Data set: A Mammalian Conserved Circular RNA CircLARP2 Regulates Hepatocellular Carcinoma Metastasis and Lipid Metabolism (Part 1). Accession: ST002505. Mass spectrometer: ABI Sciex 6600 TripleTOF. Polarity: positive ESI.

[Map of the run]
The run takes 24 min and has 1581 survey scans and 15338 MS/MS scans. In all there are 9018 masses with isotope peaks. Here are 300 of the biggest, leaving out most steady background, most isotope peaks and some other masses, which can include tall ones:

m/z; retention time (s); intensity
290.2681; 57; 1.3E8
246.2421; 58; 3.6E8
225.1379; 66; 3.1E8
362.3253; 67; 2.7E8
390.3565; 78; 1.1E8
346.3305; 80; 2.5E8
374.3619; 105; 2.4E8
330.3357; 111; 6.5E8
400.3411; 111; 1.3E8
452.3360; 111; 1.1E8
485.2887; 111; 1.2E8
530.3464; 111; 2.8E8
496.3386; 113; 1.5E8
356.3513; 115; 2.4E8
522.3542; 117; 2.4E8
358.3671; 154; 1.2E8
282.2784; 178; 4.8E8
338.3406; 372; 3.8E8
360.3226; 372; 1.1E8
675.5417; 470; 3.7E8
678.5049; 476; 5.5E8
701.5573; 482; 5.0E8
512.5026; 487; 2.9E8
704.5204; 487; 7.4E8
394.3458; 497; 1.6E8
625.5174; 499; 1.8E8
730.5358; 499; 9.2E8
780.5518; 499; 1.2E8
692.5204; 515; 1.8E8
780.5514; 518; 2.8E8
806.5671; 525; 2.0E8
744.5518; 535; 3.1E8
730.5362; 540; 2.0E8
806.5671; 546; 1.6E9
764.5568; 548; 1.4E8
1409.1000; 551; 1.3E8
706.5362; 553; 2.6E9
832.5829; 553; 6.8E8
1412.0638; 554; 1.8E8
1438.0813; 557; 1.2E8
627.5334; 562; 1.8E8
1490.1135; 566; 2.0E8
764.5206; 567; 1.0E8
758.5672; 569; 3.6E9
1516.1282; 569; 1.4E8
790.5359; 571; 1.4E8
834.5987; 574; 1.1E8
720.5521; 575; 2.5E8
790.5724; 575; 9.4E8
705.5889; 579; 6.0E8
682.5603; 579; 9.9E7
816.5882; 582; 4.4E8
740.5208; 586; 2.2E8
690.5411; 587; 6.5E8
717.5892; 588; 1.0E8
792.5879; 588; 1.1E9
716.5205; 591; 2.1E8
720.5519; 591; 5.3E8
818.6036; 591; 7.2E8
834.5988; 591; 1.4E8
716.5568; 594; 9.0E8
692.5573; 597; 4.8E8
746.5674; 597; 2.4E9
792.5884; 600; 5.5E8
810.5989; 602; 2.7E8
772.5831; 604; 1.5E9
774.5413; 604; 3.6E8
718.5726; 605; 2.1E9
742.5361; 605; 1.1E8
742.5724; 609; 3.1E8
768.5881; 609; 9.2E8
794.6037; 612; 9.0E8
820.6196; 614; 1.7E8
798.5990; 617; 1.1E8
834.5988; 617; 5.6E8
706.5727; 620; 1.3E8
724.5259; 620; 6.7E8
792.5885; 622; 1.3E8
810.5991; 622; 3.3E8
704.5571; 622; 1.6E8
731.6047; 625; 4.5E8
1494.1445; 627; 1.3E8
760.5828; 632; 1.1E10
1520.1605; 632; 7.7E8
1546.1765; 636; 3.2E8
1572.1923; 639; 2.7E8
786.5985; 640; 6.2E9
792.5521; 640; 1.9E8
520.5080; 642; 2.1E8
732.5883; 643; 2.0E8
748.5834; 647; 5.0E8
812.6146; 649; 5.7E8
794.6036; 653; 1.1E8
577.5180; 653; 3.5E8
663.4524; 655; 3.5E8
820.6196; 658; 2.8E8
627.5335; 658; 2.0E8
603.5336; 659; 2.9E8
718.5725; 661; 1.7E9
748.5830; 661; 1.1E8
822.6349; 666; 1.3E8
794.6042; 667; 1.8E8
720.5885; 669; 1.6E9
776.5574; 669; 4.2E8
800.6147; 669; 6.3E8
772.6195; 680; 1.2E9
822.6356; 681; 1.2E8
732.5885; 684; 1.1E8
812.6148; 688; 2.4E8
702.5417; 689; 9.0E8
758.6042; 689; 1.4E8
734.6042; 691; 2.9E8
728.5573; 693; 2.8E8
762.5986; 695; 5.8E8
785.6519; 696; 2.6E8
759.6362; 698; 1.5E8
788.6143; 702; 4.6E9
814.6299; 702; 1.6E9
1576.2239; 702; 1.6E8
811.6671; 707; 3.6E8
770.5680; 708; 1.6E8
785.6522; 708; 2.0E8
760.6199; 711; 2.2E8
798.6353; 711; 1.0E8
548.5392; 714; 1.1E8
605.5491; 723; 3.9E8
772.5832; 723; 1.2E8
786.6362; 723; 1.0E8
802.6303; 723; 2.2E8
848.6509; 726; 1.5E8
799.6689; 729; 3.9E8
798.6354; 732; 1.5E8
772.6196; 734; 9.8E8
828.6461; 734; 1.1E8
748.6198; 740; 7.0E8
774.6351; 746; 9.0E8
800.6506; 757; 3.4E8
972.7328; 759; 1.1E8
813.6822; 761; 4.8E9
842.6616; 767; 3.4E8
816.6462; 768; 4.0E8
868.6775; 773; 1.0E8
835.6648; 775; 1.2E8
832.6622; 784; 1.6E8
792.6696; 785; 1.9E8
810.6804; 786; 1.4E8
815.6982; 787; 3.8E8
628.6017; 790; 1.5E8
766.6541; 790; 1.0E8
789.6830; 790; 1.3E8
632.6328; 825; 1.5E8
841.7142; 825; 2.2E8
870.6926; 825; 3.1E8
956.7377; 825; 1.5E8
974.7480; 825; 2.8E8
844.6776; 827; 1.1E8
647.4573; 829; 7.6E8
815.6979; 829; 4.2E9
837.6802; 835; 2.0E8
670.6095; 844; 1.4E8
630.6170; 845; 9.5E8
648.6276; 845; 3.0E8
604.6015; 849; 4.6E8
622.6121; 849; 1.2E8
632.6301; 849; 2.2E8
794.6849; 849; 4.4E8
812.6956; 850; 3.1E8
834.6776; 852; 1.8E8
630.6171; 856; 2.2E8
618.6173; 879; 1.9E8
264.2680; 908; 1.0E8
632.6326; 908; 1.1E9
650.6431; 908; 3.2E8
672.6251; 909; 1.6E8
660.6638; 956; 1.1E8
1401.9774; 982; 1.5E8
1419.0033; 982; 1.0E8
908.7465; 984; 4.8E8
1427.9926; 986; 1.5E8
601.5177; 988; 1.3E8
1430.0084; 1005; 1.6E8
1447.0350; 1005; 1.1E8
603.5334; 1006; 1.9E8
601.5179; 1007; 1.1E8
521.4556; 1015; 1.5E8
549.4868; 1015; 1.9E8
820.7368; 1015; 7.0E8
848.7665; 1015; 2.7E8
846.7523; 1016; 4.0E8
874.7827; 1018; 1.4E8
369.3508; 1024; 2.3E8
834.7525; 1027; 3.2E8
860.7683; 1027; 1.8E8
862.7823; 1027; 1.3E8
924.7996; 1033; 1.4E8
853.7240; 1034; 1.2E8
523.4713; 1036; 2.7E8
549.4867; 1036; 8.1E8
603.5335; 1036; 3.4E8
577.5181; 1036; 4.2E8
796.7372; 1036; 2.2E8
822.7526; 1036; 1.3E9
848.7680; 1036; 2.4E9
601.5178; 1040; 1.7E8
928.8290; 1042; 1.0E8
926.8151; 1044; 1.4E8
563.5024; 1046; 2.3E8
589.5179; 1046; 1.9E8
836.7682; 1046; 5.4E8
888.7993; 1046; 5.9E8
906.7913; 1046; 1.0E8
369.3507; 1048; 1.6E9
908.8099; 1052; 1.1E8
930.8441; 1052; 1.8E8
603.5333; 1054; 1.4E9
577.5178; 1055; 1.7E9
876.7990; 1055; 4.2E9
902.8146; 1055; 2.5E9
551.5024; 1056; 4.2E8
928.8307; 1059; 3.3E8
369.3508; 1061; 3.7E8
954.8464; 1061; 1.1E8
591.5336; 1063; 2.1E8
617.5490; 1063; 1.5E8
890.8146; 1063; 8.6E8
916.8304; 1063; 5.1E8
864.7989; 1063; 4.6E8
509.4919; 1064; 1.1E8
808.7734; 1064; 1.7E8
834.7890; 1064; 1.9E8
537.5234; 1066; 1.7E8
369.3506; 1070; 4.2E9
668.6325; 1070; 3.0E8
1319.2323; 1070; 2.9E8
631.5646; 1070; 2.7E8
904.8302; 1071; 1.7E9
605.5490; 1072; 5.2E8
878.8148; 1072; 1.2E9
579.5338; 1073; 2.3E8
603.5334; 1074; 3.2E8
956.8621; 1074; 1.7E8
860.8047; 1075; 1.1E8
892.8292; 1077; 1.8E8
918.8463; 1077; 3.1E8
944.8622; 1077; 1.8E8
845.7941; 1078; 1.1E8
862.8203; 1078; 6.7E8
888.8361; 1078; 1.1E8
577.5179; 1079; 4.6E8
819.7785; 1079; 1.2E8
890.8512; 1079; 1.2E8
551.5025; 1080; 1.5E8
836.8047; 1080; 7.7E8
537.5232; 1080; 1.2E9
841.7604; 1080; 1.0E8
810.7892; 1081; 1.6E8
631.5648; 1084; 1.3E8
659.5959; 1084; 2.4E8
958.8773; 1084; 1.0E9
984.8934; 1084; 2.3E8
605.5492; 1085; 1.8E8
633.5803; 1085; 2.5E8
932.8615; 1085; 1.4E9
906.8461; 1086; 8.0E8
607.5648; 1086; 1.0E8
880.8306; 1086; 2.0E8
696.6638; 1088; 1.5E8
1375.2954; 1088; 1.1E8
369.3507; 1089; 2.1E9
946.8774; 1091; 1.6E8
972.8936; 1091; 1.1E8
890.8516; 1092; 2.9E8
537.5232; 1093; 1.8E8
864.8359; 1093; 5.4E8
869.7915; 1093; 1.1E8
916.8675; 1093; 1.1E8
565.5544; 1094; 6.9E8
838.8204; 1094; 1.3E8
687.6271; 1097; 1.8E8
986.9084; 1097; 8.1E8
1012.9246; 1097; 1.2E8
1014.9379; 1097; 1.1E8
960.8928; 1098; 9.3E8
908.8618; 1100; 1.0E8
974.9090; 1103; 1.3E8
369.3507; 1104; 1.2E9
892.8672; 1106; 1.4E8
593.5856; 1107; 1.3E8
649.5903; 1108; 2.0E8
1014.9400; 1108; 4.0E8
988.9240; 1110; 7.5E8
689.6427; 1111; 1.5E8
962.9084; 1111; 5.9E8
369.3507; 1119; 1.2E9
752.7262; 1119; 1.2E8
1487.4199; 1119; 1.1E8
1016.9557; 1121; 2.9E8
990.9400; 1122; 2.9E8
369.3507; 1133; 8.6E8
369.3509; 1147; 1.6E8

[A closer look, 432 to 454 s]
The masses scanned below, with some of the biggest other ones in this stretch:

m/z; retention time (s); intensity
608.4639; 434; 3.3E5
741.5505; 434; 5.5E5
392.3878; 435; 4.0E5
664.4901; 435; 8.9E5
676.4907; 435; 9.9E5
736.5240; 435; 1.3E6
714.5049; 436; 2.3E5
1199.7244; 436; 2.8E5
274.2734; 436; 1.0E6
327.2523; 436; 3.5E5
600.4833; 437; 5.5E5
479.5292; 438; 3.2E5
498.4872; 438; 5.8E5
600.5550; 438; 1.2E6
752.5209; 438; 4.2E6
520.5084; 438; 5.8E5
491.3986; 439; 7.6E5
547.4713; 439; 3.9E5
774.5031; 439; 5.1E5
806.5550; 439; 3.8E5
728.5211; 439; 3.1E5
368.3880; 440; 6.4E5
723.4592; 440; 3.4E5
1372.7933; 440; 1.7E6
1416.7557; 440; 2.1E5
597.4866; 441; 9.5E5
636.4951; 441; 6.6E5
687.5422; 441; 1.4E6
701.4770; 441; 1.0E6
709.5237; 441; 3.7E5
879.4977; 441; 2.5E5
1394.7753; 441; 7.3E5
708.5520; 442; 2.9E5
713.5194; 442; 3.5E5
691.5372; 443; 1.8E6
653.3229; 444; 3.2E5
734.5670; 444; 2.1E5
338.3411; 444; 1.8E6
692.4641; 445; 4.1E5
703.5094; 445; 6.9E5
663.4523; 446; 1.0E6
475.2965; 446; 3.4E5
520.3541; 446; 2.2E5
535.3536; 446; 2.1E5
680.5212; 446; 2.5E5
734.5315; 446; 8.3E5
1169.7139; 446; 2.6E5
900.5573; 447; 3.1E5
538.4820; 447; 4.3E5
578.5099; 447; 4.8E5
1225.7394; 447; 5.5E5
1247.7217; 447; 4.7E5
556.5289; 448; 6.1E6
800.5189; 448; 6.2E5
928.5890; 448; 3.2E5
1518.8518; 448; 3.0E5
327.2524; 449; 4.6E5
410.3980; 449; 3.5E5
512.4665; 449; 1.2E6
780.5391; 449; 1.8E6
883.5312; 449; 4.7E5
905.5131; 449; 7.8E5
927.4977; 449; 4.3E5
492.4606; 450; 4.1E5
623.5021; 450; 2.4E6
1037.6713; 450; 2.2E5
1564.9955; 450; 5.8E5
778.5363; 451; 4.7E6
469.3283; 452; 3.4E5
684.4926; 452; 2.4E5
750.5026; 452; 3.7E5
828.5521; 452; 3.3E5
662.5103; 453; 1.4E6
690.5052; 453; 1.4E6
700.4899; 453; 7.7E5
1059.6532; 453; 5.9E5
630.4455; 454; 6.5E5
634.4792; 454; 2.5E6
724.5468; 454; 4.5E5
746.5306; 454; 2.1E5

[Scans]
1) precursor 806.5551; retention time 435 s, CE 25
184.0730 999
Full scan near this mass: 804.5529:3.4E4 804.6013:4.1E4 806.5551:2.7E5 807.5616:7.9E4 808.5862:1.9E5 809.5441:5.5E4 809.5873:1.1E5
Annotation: Ion formula C42H81NO11P+; adduct and structure open. Class: Glycerophospholipids.
Annotated peaks: 184.0730: C5H15NO4P+

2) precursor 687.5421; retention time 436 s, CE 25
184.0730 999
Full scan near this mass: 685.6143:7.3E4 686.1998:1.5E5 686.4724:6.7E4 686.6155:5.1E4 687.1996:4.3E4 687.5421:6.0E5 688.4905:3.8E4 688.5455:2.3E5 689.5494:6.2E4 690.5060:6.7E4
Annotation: Fragments are those of a sphingomyelin. Mass fits SM 33:2;O2, C38H75N2O6P, as [M+H]+. Sum composition; the individual chains are not resolved.
Annotated peaks: 184.0730: C5H15NO4P+

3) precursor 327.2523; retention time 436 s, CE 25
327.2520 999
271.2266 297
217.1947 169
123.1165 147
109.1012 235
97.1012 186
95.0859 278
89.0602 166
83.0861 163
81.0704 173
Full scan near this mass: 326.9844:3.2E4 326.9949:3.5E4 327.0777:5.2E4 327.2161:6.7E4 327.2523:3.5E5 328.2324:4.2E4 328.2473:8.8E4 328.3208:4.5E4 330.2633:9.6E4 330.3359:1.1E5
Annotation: Ion formula C19H35O4+; adduct and structure open.
Annotated peaks: 81.0704: C6H9+ | 83.0861: C6H11+ | 95.0859: C7H11+ | 97.1012: C7H13+ | 109.1012: C8H13+ | 123.1165: C9H15+ | 217.1947: C16H25+ | 271.2266: C16H31O3+ | 327.2520: C19H35O4+ (precursor)

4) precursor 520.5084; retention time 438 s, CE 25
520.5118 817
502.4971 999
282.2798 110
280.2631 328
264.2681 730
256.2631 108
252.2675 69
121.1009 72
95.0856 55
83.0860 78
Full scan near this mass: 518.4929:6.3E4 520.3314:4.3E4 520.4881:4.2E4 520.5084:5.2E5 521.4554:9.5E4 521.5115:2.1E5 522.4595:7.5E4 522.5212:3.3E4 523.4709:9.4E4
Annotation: Cer 18:1;O2/16:0, C34H67NO3, [M+H-H2O]+; ceramide by its class-specific fragments.
Annotated peaks: 83.0860: C6H11+ | 95.0856: C7H11+ | 121.1009: C9H13+ | 256.2631: C16H34NO+ | 264.2681: C18H34N+ | 280.2631: C18H34NO+ | 282.2798: C18H36NO+ | 502.4971: C34H64NO+ | 520.5118: C34H66NO2+ (precursor)

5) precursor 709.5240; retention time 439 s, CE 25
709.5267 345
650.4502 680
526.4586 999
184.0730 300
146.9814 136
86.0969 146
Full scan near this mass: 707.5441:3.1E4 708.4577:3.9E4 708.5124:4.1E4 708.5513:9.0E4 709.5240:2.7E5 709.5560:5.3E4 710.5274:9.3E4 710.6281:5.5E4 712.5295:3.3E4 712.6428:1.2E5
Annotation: Comes out with scan 2, and together they fit one molecule, C38H75N2O6P, as [M+H]+ there and [M+Na]+ here. [M+Na]+ of SM 33:2;O2, C38H75N2O6P.
Annotated peaks: 86.0969: C5H12N+ | 146.9814: C2H5NaO4P+ | 526.4586: C33H61NNaO2+ | 709.5267: C38H75N2NaO6P+ (precursor)

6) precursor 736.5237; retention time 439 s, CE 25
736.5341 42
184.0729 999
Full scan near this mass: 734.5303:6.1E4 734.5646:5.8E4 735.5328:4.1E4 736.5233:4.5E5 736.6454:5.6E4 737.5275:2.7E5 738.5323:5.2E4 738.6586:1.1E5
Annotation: ether phosphatidylcholine; PC O-34:6; C42H74NO7P; [M+H]+.
Annotated peaks: 184.0729: C5H15NO4P+ | 736.5341: C42H75NO7P+ (precursor)

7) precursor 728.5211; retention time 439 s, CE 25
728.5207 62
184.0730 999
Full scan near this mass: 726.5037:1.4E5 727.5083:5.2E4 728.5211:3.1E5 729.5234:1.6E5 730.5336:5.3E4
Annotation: Level 3: PC 32:3 | C40H74NO8P | [M+H]+. Only the total of carbons and double bonds is known.
Annotated peaks: 184.0730: C5H15NO4P+ | 728.5207: C40H75NO8P+ (precursor)

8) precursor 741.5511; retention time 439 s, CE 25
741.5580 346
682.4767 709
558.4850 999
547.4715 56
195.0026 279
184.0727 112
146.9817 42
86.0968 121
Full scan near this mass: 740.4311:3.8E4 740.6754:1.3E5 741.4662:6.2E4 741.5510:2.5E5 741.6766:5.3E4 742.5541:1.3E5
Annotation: Ion C39H79N2NaO7P+, likely [M+Na]+ of C39H79N2O7P; structure open. Class: Sphingolipids.
Annotated peaks: 86.0968: C5H12N+ | 146.9817: C2H5NaO4P+ | 195.0026: C3H9NaO6P+ | 558.4850: C34H65NNaO3+ | 682.4767: C36H70NNaO7P+ | 741.5580: C39H79N2NaO7P+ (precursor)

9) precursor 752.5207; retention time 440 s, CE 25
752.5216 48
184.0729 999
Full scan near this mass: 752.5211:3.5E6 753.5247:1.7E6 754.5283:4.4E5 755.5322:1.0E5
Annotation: [M+H]+ of PC 34:5, C42H74NO8P.
Annotated peaks: 184.0729: C5H15NO4P+ | 752.5216: C42H75NO8P+ (precursor)

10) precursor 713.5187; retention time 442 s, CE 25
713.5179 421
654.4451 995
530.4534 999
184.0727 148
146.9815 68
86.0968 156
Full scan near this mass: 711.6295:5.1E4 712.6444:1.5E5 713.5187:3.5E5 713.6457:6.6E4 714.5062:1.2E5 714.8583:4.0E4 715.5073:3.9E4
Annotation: Ion C37H75N2NaO7P+, likely [M+Na]+ of C37H75N2O7P; structure open.
Annotated peaks: 86.0968: C5H12N+ | 146.9815: C2H5NaO4P+ | 530.4534: C32H61NNaO3+ | 713.5179: C37H75N2NaO7P+ (precursor)

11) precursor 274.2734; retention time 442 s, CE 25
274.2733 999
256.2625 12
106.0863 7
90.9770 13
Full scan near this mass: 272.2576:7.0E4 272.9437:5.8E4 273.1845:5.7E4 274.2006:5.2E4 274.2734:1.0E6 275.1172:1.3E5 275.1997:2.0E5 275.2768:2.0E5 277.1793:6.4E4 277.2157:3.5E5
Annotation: Ion formula C16H36NO2+; adduct and structure open. This scan alone may not settle the call.

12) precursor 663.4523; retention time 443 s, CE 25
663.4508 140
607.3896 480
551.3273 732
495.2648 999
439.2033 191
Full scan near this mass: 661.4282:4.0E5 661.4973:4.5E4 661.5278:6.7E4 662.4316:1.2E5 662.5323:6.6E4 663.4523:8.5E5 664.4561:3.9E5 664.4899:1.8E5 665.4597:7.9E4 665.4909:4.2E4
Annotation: Level 2: Tris(2,4-di-tert-butylphenyl)phosphate | C42H63O4P | [M+H]+ | O=P(Oc1ccc(C(C)(C)C)cc1C(C)(C)C)(Oc1ccc(C(C)(C)C)cc1C(C)(C)C)Oc1ccc(C(C)(C)C)cc1C(C)(C)C Regioisomers cannot be ruled out by MS2.
Annotated peaks: 439.2033: C26H32O4P+ | 495.2648: C30H40O4P+ | 551.3273: C34H48O4P+ | 607.3896: C38H56O4P+ | 663.4508: C42H64O4P+ (precursor)

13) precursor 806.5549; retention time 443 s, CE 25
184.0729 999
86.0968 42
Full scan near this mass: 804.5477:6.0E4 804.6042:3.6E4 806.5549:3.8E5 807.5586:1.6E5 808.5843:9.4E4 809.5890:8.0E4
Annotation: Ion formula C42H81NO11P+; adduct and structure open.
Annotated peaks: 86.0968: C5H12N+ | 184.0729: C5H15NO4P+

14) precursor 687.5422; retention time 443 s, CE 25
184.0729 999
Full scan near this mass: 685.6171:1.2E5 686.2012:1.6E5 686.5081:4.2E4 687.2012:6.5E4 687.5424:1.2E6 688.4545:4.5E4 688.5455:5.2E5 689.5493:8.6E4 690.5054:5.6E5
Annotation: Ion C38H76N2O6P+, likely [M+H]+ of C38H75N2O6P; structure open. Class: Sphingolipids.
Annotated peaks: 184.0729: C5H15NO4P+

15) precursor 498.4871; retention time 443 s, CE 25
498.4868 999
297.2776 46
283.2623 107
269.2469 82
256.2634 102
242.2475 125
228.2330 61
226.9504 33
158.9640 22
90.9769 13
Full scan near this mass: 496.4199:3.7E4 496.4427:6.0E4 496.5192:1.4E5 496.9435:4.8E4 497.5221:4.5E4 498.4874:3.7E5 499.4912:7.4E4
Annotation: Tentative composition C31H64NO3+.
Annotated peaks: 228.2330: C14H30NO+ | 242.2475: C15H32NO+ | 256.2634: C16H34NO+ | 269.2469: C17H33O2+ | 498.4868: C31H64NO3+ (precursor)

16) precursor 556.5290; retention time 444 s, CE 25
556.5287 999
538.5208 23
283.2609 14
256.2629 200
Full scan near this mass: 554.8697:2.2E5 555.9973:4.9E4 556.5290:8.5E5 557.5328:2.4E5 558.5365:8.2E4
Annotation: Ion formula C34H70NO4+; adduct and structure open.
Annotated peaks: 256.2629: C16H34NO+ | 538.5208: C34H68NO3+ | 556.5287: C34H70NO4+ (precursor)

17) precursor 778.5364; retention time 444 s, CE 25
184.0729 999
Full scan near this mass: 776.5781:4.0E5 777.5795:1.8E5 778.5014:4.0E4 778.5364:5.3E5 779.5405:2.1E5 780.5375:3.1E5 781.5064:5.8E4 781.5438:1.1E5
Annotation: Ion C44H77NO8P+, likely [M+H]+ of C44H76NO8P; structure open.
Annotated peaks: 184.0729: C5H15NO4P+

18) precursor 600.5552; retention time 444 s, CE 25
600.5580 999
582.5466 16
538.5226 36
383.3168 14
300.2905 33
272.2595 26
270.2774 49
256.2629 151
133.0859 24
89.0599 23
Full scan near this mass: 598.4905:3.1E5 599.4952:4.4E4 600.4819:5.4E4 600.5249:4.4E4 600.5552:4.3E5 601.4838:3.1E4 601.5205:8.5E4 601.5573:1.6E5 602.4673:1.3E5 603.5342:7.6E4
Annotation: Neutral losses: H2O to 582.5466. By mass alone: 133.0859 C6H13O3+, 89.0599 C4H9O2+. Possible markers: 133.0859 (polyethylene glycol unit), 89.0599 (polyethylene glycol unit).

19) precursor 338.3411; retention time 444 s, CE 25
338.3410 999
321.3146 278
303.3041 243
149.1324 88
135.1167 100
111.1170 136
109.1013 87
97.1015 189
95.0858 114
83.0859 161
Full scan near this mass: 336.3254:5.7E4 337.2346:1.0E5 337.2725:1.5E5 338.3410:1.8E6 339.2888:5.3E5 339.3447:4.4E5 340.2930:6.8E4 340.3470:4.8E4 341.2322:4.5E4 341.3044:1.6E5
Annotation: Ion C22H44NO+, likely [M+H]+ of C22H43NO; structure open.
Annotated peaks: 83.0859: C6H11+ | 95.0858: C7H11+ | 97.1015: C7H13+ | 109.1013: C8H13+ | 111.1170: C8H15+ | 135.1167: C10H15+ | 149.1324: C11H17+ | 303.3041: C22H39+ | 321.3146: C22H41O+ | 338.3410: C22H44NO+ (precursor)

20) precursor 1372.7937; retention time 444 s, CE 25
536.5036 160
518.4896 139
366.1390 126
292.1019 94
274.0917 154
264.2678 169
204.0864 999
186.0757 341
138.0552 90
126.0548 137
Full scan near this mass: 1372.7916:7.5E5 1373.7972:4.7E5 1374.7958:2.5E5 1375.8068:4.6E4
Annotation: Tentative composition C65H118N3O27+.
Annotated peaks: 126.0548: C6H8NO2+ | 138.0552: C7H8NO2+ | 186.0757: C8H12NO4+ | 204.0864: C8H14NO5+ | 274.0917: C11H16NO7+ | 366.1390: C14H24NO10+ | 518.4896: C29H64N3O4+

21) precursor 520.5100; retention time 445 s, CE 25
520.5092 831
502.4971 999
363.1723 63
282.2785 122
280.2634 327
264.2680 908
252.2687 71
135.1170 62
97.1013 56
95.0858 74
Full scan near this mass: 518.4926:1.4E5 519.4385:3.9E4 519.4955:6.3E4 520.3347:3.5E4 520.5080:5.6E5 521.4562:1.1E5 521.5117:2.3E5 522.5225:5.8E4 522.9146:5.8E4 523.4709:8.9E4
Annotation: Cer 18:1;O2/16:0, C34H67NO3, [M+H-H2O]+; ceramide by its class-specific fragments. Double-bond positions are not determined.
Annotated peaks: 95.0858: C7H11+ | 97.1013: C7H13+ | 135.1170: C10H15+ | 252.2687: C17H34N+ | 264.2680: C18H34N+ | 280.2634: C18H34NO+ | 282.2785: C18H36NO+ | 502.4971: C34H64NO+ | 520.5092: C34H66NO2+ (precursor)

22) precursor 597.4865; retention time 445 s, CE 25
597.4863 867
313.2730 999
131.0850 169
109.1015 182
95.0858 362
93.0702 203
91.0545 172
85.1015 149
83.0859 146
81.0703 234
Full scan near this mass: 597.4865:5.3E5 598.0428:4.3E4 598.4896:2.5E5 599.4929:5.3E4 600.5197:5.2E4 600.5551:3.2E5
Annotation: Ion formula C39H65O4+; adduct and structure open.
Annotated peaks: 81.0703: C6H9+ | 83.0859: C6H11+ | 85.1015: C6H13+ | 91.0545: C7H7+ | 93.0702: C7H9+ | 95.0858: C7H11+ | 109.1015: C8H13+ | 131.0850: C10H11+ | 313.2730: C19H37O3+ | 597.4863: C39H65O4+ (precursor)

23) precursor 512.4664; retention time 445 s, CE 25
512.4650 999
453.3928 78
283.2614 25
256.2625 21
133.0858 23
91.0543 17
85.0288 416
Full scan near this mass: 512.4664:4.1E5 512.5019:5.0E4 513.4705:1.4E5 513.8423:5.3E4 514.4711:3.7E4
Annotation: Lipid: CAR 24:0 (C31H61NO4, [M+H]+).
Annotated peaks: 85.0288: C4H5O2+ | 91.0543: C7H7+ | 453.3928: C28H53O4+ | 512.4650: C31H62NO4+ (precursor)

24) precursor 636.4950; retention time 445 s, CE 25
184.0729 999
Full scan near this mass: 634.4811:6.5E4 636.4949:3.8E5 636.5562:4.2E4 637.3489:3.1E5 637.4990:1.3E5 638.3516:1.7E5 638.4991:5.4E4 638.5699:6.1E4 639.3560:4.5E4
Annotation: Ion C34H71NO7P+, likely [M+H]+ of C34H70NO7P; structure open.
Annotated peaks: 184.0729: C5H15NO4P+

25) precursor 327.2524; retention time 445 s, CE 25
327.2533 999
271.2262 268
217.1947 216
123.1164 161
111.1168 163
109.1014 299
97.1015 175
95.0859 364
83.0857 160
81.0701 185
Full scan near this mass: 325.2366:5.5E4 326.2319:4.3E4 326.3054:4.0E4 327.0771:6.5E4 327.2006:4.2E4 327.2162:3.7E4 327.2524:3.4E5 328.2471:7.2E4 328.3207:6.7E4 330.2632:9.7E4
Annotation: Ion formula C19H35O4+; adduct and structure open. This scan alone may not settle the call.
Annotated peaks: 81.0701: C6H9+ | 83.0857: C6H11+ | 95.0859: C7H11+ | 97.1015: C7H13+ | 109.1014: C8H13+ | 111.1168: C8H15+ | 123.1164: C9H15+ | 217.1947: C16H25+ | 271.2262: C16H31O3+ | 327.2533: C19H35O4+ (precursor)

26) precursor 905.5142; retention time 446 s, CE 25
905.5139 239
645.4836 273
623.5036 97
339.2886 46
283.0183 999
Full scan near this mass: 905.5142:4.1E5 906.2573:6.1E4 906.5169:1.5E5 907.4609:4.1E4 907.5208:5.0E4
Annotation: [M+Na]+ of PI 38:6, C47H79O13P.
Annotated peaks: 283.0183: C6H13NaO9P+ | 339.2886: C21H39O3+ | 645.4836: C34H71NaO7P+ | 905.5139: C47H79NaO13P+ (precursor)

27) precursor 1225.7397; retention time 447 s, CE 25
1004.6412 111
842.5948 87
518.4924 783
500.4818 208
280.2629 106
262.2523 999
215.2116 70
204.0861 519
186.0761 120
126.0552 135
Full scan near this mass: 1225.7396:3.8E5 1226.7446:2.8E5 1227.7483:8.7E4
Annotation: Ion C60H109N2O23+, likely [M+H]+ of C60H108N2O23; structure open.
Annotated peaks: 126.0552: C6H8NO2+ | 186.0761: C8H12NO4+ | 204.0861: C8H14NO5+ | 215.2116: C12H27N2O+ | 262.2523: C18H32N+ | 280.2629: C18H34NO+ | 500.4818: C34H62NO+ | 518.4924: C34H64NO2+ | 1004.6412: C51H92N2O17+•

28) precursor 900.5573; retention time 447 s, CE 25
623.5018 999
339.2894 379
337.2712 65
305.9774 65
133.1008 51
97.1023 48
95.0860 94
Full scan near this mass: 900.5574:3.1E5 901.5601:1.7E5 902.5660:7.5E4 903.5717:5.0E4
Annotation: [M+NH4]+ of PI 38:6, C47H79O13P (rule-based lipid annotation).
Annotated peaks: 95.0860: C7H11+ | 97.1023: C7H13+ | 133.1008: C10H13+ | 339.2894: C21H39O3+ | 623.5018: C34H72O7P+

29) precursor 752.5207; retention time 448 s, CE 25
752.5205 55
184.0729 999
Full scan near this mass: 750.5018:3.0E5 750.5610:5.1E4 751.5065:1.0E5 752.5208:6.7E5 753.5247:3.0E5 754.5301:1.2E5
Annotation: Lipid: PC 34:5 (C42H74NO8P, [M+H]+).
Annotated peaks: 184.0729: C5H15NO4P+ | 752.5205: C42H75NO8P+ (precursor)

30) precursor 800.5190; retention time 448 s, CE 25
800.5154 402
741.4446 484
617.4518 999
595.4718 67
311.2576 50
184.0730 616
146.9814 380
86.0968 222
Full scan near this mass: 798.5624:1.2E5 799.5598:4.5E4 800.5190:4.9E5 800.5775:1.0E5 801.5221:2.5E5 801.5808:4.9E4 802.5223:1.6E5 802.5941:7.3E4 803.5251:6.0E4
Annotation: Ion C44H76NNaO8P+, likely [M+Na]+ of C44H76NO8P; structure open.
Annotated peaks: 86.0968: C5H12N+ | 146.9814: C2H5NaO4P+ | 311.2576: C19H35O3+ | 617.4518: C32H67NaO7P+ | 800.5154: C44H76NNaO8P+ (precursor)

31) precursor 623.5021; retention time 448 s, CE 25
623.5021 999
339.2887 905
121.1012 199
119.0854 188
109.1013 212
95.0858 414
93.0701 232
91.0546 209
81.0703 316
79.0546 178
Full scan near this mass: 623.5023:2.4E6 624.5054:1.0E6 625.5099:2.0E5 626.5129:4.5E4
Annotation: Ion formula C41H67O4+; adduct and structure open.
Annotated peaks: 79.0546: C6H7+ | 81.0703: C6H9+ | 91.0546: C7H7+ | 93.0701: C7H9+ | 95.0858: C7H11+ | 109.1013: C8H13+ | 119.0854: C9H11+ | 121.1012: C9H13+ | 339.2887: C21H39O3+ | 623.5021: C41H67O4+ (precursor)

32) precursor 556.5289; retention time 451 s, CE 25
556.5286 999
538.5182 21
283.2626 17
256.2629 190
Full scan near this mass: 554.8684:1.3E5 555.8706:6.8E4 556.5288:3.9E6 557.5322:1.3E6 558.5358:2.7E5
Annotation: Ion formula C34H70NO4+; adduct and structure open.
Annotated peaks: 256.2629: C16H34NO+ | 283.2626: C18H35O2+ | 538.5182: C34H68NO3+ | 556.5286: C34H70NO4+ (precursor)

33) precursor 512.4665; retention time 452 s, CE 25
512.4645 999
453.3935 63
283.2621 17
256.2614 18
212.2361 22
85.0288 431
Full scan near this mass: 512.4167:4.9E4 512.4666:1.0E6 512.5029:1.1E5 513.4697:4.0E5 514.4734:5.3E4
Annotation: Level 3: CAR 24:0 | C31H61NO4 | [M+H]+.
Annotated peaks: 85.0288: C4H5O2+ | 453.3935: C28H53O4+ | 512.4645: C31H62NO4+ (precursor)

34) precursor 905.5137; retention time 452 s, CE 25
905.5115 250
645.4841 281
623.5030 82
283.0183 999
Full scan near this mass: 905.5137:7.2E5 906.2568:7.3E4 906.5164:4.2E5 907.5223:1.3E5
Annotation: [M+Na]+ of PI 38:6, C47H79O13P.
Annotated peaks: 283.0183: C6H13NaO9P+ | 905.5115: C47H79NaO13P+ (precursor)

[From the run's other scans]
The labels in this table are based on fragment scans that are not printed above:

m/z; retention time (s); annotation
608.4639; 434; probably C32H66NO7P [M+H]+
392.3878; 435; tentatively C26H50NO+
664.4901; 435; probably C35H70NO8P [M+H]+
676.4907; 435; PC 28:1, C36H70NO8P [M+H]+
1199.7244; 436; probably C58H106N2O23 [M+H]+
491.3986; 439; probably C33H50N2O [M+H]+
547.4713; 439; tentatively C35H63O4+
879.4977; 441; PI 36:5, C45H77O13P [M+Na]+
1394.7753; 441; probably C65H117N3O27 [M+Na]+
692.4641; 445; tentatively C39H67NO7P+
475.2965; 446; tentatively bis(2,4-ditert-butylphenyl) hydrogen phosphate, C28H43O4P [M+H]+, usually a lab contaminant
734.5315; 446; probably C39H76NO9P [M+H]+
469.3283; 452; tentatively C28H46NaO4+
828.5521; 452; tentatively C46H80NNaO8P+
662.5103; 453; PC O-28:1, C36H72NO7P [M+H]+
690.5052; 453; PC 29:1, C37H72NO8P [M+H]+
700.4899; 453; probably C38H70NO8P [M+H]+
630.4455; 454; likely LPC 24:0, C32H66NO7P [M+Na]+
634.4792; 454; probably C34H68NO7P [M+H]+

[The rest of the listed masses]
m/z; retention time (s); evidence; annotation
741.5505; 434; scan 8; probably C39H79N2O7P [M+Na]+
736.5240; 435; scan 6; PC O-34:6, C42H74NO7P [M+H]+
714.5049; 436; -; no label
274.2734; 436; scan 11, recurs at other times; probably C16H36NO2+ (perhaps background, or a peak's tail)
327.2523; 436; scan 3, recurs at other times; C19H35O4+ (perhaps background, or a peak's tail)
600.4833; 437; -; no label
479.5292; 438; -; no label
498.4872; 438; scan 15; tentatively C31H64NO3+
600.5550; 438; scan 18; no label
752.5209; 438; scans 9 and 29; PC 34:5, C42H74NO8P [M+H]+
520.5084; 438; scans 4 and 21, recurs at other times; Cer 18:1;O2/16:0, C34H67NO3 [M+H-H2O]+ (perhaps background, or a peak's tail)
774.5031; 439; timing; probably [M+Na]+ of the molecule that gives 752.5209 (PC 34:5)
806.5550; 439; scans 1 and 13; C42H81NO11P+
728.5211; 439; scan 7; PC 32:3, C40H74NO8P [M+H]+
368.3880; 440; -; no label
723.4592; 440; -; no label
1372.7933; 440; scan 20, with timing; probably [M+H]+ of the molecule that gives 1394.7753 (C65H117N3O27)
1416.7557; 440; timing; probably [M+2Na-H]+ of the molecule that gives 1394.7753 (C65H117N3O27)
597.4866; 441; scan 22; C39H65O4+
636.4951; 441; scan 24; probably C34H70NO7P [M+H]+
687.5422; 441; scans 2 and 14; SM 33:2;O2, C38H75N2O6P [M+H]+
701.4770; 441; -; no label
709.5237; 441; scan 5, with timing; probably [M+Na]+ of the molecule that gives 687.5422 (SM 33:2;O2)
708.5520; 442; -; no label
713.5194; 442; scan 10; probably C37H75N2O7P [M+Na]+
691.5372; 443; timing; probably [M+H]+ of the molecule that gives 713.5194 (C37H75N2O7P)
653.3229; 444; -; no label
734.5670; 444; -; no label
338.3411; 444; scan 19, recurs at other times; probably C22H43NO [M+H]+ (perhaps background, or a peak's tail)
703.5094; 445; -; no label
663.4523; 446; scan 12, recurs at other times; putatively Tris(2,4-di-tert-butylphenyl)phosphate, C42H63O4P [M+H]+, usually a lab contaminant (perhaps background, or a peak's tail)
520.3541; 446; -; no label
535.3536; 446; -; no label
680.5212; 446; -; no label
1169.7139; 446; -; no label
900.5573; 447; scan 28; PI 38:6, C47H79O13P [M+NH4]+
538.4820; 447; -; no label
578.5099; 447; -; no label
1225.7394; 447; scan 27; probably C60H108N2O23 [M+H]+
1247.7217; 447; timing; probably [M+Na]+ of the molecule that gives 1225.7394 (C60H108N2O23)
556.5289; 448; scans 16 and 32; C34H70NO4+
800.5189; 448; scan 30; probably C44H76NO8P [M+Na]+
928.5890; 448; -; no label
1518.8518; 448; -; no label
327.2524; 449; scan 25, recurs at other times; probably C19H35O4+ (perhaps background, or a peak's tail)
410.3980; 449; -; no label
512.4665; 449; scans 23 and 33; CAR 24:0, C31H61NO4 [M+H]+
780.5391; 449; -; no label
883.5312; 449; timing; probably [M+H]+ of the molecule that gives 905.5131 (PI 38:6)
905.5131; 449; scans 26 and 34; PI 38:6, C47H79O13P [M+Na]+
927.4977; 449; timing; probably [M+2Na-H]+ of the molecule that gives 905.5131 (PI 38:6)
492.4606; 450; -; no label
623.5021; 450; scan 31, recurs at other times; C41H67O4+ (perhaps background, or a peak's tail)
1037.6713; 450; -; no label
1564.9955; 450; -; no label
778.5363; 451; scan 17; probably C44H76NO8P [M+H]+
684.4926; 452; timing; probably [M+Na]+ of the molecule that gives 662.5103 (PC O-28:1)
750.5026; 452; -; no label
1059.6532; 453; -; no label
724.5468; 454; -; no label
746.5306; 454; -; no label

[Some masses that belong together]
- At 438 s, 2 masses probably come from one molecule, PC 34:5 (C42H74NO8P): 752.5209 [M+H]+ and 774.5031 [M+Na]+.
- At 441 s, 2 masses probably come from one molecule, SM 33:2;O2 (C38H75N2O6P): 687.5422 [M+H]+ and 709.5237 [M+Na]+.
- At 441 s, 3 masses probably come from one molecule, C65H117N3O27: 1394.7753 [M+Na]+, 1372.7933 [M+H]+ and 1416.7557 [M+2Na-H]+.
- At 442 s, 2 masses probably come from one molecule, C37H75N2O7P: 713.5194 [M+Na]+ and 691.5372 [M+H]+.
- At 447 s, 2 masses probably come from one molecule, C60H108N2O23: 1225.7394 [M+H]+ and 1247.7217 [M+Na]+.
- At 449 s, 3 masses probably come from one molecule, PI 38:6 (C47H79O13P): 905.5131 [M+Na]+, 883.5312 [M+H]+ and 927.4977 [M+2Na-H]+.
- At 453 s, 2 masses probably come from one molecule, PC O-28:1 (C36H72NO7P): 662.5103 [M+H]+ and 684.4926 [M+Na]+.